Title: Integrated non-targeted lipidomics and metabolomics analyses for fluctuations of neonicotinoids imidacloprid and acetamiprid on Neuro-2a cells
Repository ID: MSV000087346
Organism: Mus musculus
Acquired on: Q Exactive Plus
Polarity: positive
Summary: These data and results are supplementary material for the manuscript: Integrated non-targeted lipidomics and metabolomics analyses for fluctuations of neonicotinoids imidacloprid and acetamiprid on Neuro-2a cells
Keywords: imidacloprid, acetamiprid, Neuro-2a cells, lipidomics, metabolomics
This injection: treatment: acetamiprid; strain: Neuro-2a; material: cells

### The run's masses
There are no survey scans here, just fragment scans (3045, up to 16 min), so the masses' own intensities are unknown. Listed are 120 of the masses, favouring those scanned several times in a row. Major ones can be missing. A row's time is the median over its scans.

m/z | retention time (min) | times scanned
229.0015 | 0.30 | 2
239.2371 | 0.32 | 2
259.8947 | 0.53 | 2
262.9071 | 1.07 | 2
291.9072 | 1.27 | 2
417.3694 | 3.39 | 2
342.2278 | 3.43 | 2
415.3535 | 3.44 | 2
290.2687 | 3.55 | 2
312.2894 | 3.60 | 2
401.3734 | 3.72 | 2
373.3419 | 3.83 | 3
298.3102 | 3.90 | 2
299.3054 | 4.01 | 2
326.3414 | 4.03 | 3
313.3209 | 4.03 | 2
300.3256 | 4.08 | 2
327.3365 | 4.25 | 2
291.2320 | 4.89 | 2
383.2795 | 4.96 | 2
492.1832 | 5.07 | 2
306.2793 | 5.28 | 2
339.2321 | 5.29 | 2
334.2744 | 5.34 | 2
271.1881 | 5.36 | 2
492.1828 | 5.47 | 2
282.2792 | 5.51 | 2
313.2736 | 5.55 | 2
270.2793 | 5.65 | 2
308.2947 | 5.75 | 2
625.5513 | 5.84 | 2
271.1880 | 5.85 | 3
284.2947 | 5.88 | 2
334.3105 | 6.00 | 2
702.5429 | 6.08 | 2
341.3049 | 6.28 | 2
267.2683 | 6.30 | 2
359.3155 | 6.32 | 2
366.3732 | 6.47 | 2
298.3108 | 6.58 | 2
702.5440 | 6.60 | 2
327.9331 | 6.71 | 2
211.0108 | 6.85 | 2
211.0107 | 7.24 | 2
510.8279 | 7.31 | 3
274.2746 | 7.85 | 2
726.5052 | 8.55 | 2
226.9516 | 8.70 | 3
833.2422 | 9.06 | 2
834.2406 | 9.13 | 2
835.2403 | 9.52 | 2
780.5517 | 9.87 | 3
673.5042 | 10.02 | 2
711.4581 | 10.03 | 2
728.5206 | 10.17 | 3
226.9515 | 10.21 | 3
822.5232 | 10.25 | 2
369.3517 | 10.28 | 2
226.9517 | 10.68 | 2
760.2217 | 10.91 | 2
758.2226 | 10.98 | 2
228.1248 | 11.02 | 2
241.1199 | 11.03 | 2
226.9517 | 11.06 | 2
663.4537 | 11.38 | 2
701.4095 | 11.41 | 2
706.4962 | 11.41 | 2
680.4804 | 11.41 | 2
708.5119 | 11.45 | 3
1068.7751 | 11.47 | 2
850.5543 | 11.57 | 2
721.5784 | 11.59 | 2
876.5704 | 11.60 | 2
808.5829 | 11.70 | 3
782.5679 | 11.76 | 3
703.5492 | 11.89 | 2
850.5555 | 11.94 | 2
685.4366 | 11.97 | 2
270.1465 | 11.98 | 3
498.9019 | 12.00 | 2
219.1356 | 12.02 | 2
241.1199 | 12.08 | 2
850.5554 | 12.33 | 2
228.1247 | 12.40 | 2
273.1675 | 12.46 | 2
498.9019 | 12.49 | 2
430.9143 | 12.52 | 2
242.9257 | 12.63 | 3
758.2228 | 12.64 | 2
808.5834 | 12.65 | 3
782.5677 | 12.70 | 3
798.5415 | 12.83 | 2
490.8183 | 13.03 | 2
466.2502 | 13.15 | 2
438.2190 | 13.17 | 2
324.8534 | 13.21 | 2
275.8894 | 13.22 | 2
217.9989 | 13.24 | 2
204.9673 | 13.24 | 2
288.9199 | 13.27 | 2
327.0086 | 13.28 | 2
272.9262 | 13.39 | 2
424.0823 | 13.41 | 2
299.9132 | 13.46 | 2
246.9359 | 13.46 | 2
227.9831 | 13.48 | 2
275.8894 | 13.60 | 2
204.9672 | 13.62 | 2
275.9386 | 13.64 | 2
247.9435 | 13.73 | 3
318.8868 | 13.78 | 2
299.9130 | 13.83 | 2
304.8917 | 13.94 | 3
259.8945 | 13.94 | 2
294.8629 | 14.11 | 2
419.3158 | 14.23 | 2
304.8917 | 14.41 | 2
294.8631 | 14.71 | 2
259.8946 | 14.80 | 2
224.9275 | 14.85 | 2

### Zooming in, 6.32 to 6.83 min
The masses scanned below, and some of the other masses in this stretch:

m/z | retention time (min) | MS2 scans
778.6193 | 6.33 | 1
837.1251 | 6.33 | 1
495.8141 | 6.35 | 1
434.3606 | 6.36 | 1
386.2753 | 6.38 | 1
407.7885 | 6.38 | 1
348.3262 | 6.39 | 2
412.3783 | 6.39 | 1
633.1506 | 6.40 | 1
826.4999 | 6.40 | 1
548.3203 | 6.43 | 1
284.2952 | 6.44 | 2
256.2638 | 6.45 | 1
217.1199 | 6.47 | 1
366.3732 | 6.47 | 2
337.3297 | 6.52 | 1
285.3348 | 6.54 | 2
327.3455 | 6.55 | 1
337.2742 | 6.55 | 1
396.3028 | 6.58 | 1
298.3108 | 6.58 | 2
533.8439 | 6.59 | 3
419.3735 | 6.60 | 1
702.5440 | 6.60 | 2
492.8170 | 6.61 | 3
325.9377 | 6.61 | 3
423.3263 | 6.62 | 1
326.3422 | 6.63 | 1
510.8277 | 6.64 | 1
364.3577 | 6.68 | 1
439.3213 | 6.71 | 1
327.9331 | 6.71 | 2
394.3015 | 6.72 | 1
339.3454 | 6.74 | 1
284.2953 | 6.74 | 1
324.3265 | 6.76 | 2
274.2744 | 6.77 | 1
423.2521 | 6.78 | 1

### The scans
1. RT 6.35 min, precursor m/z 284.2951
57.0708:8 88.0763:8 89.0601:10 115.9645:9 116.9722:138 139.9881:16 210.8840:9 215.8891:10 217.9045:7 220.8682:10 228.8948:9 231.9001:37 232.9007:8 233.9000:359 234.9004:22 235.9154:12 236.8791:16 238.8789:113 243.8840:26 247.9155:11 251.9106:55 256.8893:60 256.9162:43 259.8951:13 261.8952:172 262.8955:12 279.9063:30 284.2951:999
Likely inorganic or metal-containing ion. Confidence 0.80.

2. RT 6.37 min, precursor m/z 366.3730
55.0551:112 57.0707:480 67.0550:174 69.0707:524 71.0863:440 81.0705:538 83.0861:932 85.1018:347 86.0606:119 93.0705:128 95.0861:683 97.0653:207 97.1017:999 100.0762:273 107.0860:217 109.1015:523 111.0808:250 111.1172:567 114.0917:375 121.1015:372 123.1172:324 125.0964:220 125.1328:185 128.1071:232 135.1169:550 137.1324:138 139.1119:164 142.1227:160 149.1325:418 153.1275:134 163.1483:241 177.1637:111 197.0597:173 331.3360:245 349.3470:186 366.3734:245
Ion formula C24H48NO+; adduct and structure open. Confidence 1.00.
Fragment ions: 55.0551 C4H7+; 57.0707 C4H9+; 67.0550 C5H7+; 69.0707 C5H9+; 71.0863 C5H11+; 81.0705 C6H9+; 83.0861 C6H11+; 85.1018 C6H13+; 86.0606 C4H8NO+; 93.0705 C7H9+; 95.0861 C7H11+; 97.0653 C6H9O+; 97.1017 C7H13+; 100.0762 C5H10NO+; 107.0860 C8H11+; 109.1015 C8H13+; 111.0808 C7H11O+; 111.1172 C8H15+; 114.0917 C6H12NO+; 121.1015 C9H13+; 123.1172 C9H15+; 125.0964 C8H13O+; 125.1328 C9H17+; 128.1071 C7H14NO+; 135.1169 C10H15+; 137.1324 C10H17+; 139.1119 C9H15O+; 142.1227 C8H16NO+; 149.1325 C11H17+; 153.1275 C10H17O+; 163.1483 C12H19+; 177.1637 C13H21+; 331.3360 C24H43+; 349.3470 C24H45O+; 366.3734 C24H48NO+ (precursor)

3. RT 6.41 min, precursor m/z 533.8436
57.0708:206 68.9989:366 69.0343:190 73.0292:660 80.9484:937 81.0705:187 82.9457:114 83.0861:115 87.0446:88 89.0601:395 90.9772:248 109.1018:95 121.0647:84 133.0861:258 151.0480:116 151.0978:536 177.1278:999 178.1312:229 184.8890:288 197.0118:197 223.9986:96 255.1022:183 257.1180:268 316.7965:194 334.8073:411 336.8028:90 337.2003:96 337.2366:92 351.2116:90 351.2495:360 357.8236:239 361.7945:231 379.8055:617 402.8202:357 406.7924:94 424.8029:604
Likely inorganic or metal-containing ion. This scan alone may not settle the call. Confidence 0.78.

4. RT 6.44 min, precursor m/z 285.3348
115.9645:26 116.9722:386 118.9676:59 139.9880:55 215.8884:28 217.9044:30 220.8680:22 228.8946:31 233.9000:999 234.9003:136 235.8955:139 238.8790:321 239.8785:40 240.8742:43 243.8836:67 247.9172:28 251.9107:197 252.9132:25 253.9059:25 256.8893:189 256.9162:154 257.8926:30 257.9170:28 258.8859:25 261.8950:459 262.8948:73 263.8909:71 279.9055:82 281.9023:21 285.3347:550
Likely inorganic or metal-containing ion. Confidence 0.80.

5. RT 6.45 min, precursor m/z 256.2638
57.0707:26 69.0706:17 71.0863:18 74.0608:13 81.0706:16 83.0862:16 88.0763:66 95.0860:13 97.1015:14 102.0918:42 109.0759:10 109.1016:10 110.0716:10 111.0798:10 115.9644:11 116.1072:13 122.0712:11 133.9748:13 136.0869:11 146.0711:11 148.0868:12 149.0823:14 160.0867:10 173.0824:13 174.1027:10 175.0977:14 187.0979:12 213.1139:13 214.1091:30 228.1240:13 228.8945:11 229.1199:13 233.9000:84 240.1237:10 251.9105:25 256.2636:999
Ion formula C16H34NO+; adduct and structure open.

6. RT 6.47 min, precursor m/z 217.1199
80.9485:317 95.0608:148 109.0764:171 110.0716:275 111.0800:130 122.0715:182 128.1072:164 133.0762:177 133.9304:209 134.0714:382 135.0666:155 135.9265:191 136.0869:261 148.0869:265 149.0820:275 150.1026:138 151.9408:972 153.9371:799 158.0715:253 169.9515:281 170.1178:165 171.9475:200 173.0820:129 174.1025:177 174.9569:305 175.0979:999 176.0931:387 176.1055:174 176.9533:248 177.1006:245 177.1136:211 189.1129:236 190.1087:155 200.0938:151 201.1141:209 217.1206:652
Ion formula probably C10H13N6+. The call may need more than this one scan. Confidence 0.75.
Fragment ions: 95.0608 C5H7N2+; 109.0764 C6H9N2+; 110.0716 C5H8N3+; 122.0715 C6H8N3+; 133.0762 C8H9N2+; 134.0714 C7H8N3+; 135.0666 C6H7N4+; 136.0869 C7H10N3+; 148.0869 C8H10N3+; 149.0820 C7H9N4+; 150.1026 C8H12N3+; 158.0715 C9H8N3+; 173.0820 C9H9N4+; 175.0979 C9H11N4+; 176.0931 C8H10N5+; 176.1055 C9H12N4+•; 177.1006 C8H11N5+•; 190.1087 C9H12N5+; 200.0938 C10H10N5+; 217.1206 C10H13N6+ (precursor)

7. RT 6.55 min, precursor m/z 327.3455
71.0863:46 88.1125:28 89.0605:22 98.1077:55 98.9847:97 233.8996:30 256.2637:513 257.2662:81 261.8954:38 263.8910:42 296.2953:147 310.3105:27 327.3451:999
By mass alone: 88.1125 C5H14N+, 71.0863 C5H11+.

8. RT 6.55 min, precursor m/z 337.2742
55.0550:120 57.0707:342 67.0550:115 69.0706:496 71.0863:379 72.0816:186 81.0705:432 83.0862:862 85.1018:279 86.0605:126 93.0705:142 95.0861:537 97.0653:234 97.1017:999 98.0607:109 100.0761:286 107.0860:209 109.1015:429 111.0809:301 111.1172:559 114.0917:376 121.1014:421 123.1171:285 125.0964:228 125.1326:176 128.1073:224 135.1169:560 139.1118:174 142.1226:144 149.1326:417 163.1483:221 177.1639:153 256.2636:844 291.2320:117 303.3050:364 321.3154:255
Ion formula C21H37O3+; adduct and structure open. Confidence 0.95.
Fragment ions: 55.0550 C4H7+; 57.0707 C4H9+; 67.0550 C5H7+; 69.0706 C5H9+; 71.0863 C5H11+; 81.0705 C6H9+; 83.0862 C6H11+; 85.1018 C6H13+; 93.0705 C7H9+; 95.0861 C7H11+; 97.0653 C6H9O+; 97.1017 C7H13+; 107.0860 C8H11+; 109.1015 C8H13+; 111.0809 C7H11O+; 111.1172 C8H15+; 121.1014 C9H13+; 123.1171 C9H15+; 125.0964 C8H13O+; 125.1326 C9H17+; 135.1169 C10H15+; 139.1118 C9H15O+; 149.1326 C11H17+; 163.1483 C12H19+; 177.1639 C13H21+; 291.2320 C19H31O2+

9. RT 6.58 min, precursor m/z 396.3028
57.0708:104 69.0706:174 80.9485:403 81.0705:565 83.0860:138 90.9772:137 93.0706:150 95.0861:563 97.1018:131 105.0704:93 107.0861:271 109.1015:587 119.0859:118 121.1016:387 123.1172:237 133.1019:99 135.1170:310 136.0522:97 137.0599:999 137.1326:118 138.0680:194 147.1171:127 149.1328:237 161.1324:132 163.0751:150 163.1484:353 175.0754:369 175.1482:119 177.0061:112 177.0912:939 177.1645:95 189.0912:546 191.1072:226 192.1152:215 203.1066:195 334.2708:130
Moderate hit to delta-Tocotrienol, C(C)(C)=CCCC(C)=CCCC(C)=CCCC1(C)CCc2cc(O)cc(C)c2O1; C27H40O2 as [M]+. The formula is firmer than the structure.
Fragment ions: 69.0706 C5H9+; 81.0705 C6H9+; 93.0706 C7H9+; 95.0861 C7H11+; 107.0861 C8H11+; 109.1015 C8H13+; 121.1016 C9H13+; 123.1172 C9H15+; 135.1170 C10H15+; 137.0599 C8H9O2+; 137.1326 C10H17+; 138.0680 C8H10O2+•; 149.1328 C11H17+; 163.0751 C10H11O2+; 175.0754 C11H11O2+; 177.0912 C11H13O2+; 189.0912 C12H13O2+; 192.1152 C12H16O2+•; 203.1066 C13H15O2+

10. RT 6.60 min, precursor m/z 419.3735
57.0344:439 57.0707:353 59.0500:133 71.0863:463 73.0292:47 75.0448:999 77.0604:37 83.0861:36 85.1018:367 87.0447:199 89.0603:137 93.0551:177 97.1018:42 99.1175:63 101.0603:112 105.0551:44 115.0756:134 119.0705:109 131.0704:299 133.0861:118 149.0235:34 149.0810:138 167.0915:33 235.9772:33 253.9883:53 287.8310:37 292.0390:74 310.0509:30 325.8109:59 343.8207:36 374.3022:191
[M+H]+ of C24H50O5; a weak lead is 3-(2-hydroxy-3-octadecoxypropoxy)propane-1,2-diol, CCCCCCCCCCCCCCCCCCOCC(O)COCC(O)CO or something close to it. Confidence 0.52.
Fragment ions: 57.0344 C3H5O+; 57.0707 C4H9+; 59.0500 C3H7O+; 71.0863 C5H11+; 73.0292 C3H5O2+; 75.0448 C3H7O2+; 85.1018 C6H13+; 87.0447 C4H7O2+; 93.0551 C3H9O3+; 97.1018 C7H13+; 99.1175 C7H15+; 101.0603 C5H9O2+; 105.0551 C4H9O3+; 115.0756 C6H11O2+; 119.0705 C5H11O3+; 131.0704 C6H11O3+; 149.0810 C6H13O4+
Possible structures for C24H50O5 [M+H]+ (probability): 3-(2-hydroxy-3-octadecoxypropoxy)propane-1,2-diol, CCCCCCCCCCCCCCCCCCOCC(O)COCC(O)CO (30%); CC(C)CCCCCCCCCCCCCCCOCC(O)COCC(O)CO (23%); CCCCCCC(C)CCCCCCCCCCOCC(O)COCC(O)CO (5%); none of these (42%)

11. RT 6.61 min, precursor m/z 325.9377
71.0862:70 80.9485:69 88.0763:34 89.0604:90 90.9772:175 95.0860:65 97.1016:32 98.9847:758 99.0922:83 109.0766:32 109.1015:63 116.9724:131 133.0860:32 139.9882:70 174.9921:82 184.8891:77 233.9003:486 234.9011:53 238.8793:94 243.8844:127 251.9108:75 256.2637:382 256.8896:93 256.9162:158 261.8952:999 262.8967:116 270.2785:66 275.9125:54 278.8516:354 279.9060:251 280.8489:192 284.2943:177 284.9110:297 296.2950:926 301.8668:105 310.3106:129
Likely inorganic or metal-containing ion. Confidence 0.80.

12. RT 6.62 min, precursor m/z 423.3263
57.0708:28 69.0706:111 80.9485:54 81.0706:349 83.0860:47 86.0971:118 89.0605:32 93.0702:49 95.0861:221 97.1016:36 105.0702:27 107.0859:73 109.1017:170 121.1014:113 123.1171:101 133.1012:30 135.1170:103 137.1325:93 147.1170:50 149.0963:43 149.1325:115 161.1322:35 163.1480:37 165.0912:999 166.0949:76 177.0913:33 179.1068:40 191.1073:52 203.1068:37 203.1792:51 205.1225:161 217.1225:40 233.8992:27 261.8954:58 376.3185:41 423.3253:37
By mass alone: 149.1325 C11H17+, 147.1170 C11H15+, 137.1325 C10H17+, 135.1170 C10H15+, 123.1171 C9H15+, 121.1014 C9H13+, 109.1017 C8H13+, 107.0859 C8H11+, 95.0861 C7H11+, 86.0971 C5H12N+, 81.0706 C6H9+, 69.0706 C5H9+.

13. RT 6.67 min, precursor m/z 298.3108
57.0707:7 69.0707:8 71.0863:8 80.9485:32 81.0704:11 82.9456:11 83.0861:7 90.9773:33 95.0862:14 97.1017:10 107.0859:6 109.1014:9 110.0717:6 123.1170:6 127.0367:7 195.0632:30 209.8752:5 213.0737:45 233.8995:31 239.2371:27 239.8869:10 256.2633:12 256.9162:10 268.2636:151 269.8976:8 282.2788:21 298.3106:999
Ion formula probably C19H40NO+. The call may need more than this one scan.

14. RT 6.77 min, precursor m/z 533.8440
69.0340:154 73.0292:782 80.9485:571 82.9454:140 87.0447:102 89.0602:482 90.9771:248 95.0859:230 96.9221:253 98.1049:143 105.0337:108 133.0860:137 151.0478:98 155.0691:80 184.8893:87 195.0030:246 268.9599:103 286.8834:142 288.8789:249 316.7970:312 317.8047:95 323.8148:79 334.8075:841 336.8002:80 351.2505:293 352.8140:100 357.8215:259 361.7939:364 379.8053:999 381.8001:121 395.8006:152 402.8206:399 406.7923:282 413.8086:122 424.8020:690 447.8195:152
Likely inorganic or metal-containing ion. Confidence 0.80.

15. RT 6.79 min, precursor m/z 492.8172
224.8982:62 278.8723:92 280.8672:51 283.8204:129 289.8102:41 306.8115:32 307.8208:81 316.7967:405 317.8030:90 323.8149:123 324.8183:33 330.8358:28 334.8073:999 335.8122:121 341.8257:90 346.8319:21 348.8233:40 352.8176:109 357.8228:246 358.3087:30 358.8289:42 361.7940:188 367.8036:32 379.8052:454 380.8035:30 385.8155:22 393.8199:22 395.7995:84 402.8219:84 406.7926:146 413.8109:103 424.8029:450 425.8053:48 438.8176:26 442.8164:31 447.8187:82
Likely inorganic or metal-containing ion. Confidence 0.80.

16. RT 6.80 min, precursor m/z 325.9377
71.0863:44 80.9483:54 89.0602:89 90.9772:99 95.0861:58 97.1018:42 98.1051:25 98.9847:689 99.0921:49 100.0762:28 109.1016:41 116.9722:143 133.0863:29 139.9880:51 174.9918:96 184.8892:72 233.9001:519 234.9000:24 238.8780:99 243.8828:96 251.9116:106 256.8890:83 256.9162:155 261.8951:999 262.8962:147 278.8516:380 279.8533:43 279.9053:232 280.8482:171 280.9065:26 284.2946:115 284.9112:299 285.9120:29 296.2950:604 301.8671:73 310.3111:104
Likely inorganic or metal-containing ion. Confidence 0.80.

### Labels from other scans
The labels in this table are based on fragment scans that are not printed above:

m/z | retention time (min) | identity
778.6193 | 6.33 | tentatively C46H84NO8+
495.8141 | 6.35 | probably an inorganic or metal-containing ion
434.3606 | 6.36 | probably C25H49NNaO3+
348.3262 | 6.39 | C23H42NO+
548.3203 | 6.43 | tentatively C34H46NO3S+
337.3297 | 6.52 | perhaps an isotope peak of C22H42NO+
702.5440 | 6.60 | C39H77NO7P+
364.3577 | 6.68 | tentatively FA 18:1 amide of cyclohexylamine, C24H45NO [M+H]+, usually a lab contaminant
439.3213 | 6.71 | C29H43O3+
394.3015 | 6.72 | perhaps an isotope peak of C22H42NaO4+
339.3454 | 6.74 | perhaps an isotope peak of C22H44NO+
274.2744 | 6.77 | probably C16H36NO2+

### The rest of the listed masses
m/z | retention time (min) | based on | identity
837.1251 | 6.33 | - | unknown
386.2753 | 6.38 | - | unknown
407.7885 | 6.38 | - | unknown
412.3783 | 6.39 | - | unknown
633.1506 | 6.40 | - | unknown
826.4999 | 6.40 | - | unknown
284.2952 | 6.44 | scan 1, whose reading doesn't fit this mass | unknown
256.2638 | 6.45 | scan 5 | probably C16H34NO+
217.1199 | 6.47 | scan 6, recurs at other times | tentatively C10H13N6+ (perhaps background, or a peak's tail)
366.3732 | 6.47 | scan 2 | C24H48NO+
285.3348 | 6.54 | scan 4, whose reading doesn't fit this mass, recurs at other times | unknown (perhaps background, or a peak's tail)
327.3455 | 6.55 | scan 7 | unknown
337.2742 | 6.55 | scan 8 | C21H37O3+
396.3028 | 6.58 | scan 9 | tentatively delta-Tocotrienol or an isomer, C27H40O2 [M]+
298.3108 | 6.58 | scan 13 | tentatively C19H40NO+
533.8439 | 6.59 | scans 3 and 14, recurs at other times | probably an inorganic or metal-containing ion (perhaps background, or a peak's tail)
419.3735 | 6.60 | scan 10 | tentatively 3-(2-hydroxy-3-octadecoxypropoxy)propane-1,2-diol or an isomer, C24H50O5 [M+H]+, usually a lab contaminant
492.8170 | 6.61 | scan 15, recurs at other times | probably an inorganic or metal-containing ion (perhaps background, or a peak's tail)
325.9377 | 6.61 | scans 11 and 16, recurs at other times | probably an inorganic or metal-containing ion (perhaps background, or a peak's tail)
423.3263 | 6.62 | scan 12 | unknown
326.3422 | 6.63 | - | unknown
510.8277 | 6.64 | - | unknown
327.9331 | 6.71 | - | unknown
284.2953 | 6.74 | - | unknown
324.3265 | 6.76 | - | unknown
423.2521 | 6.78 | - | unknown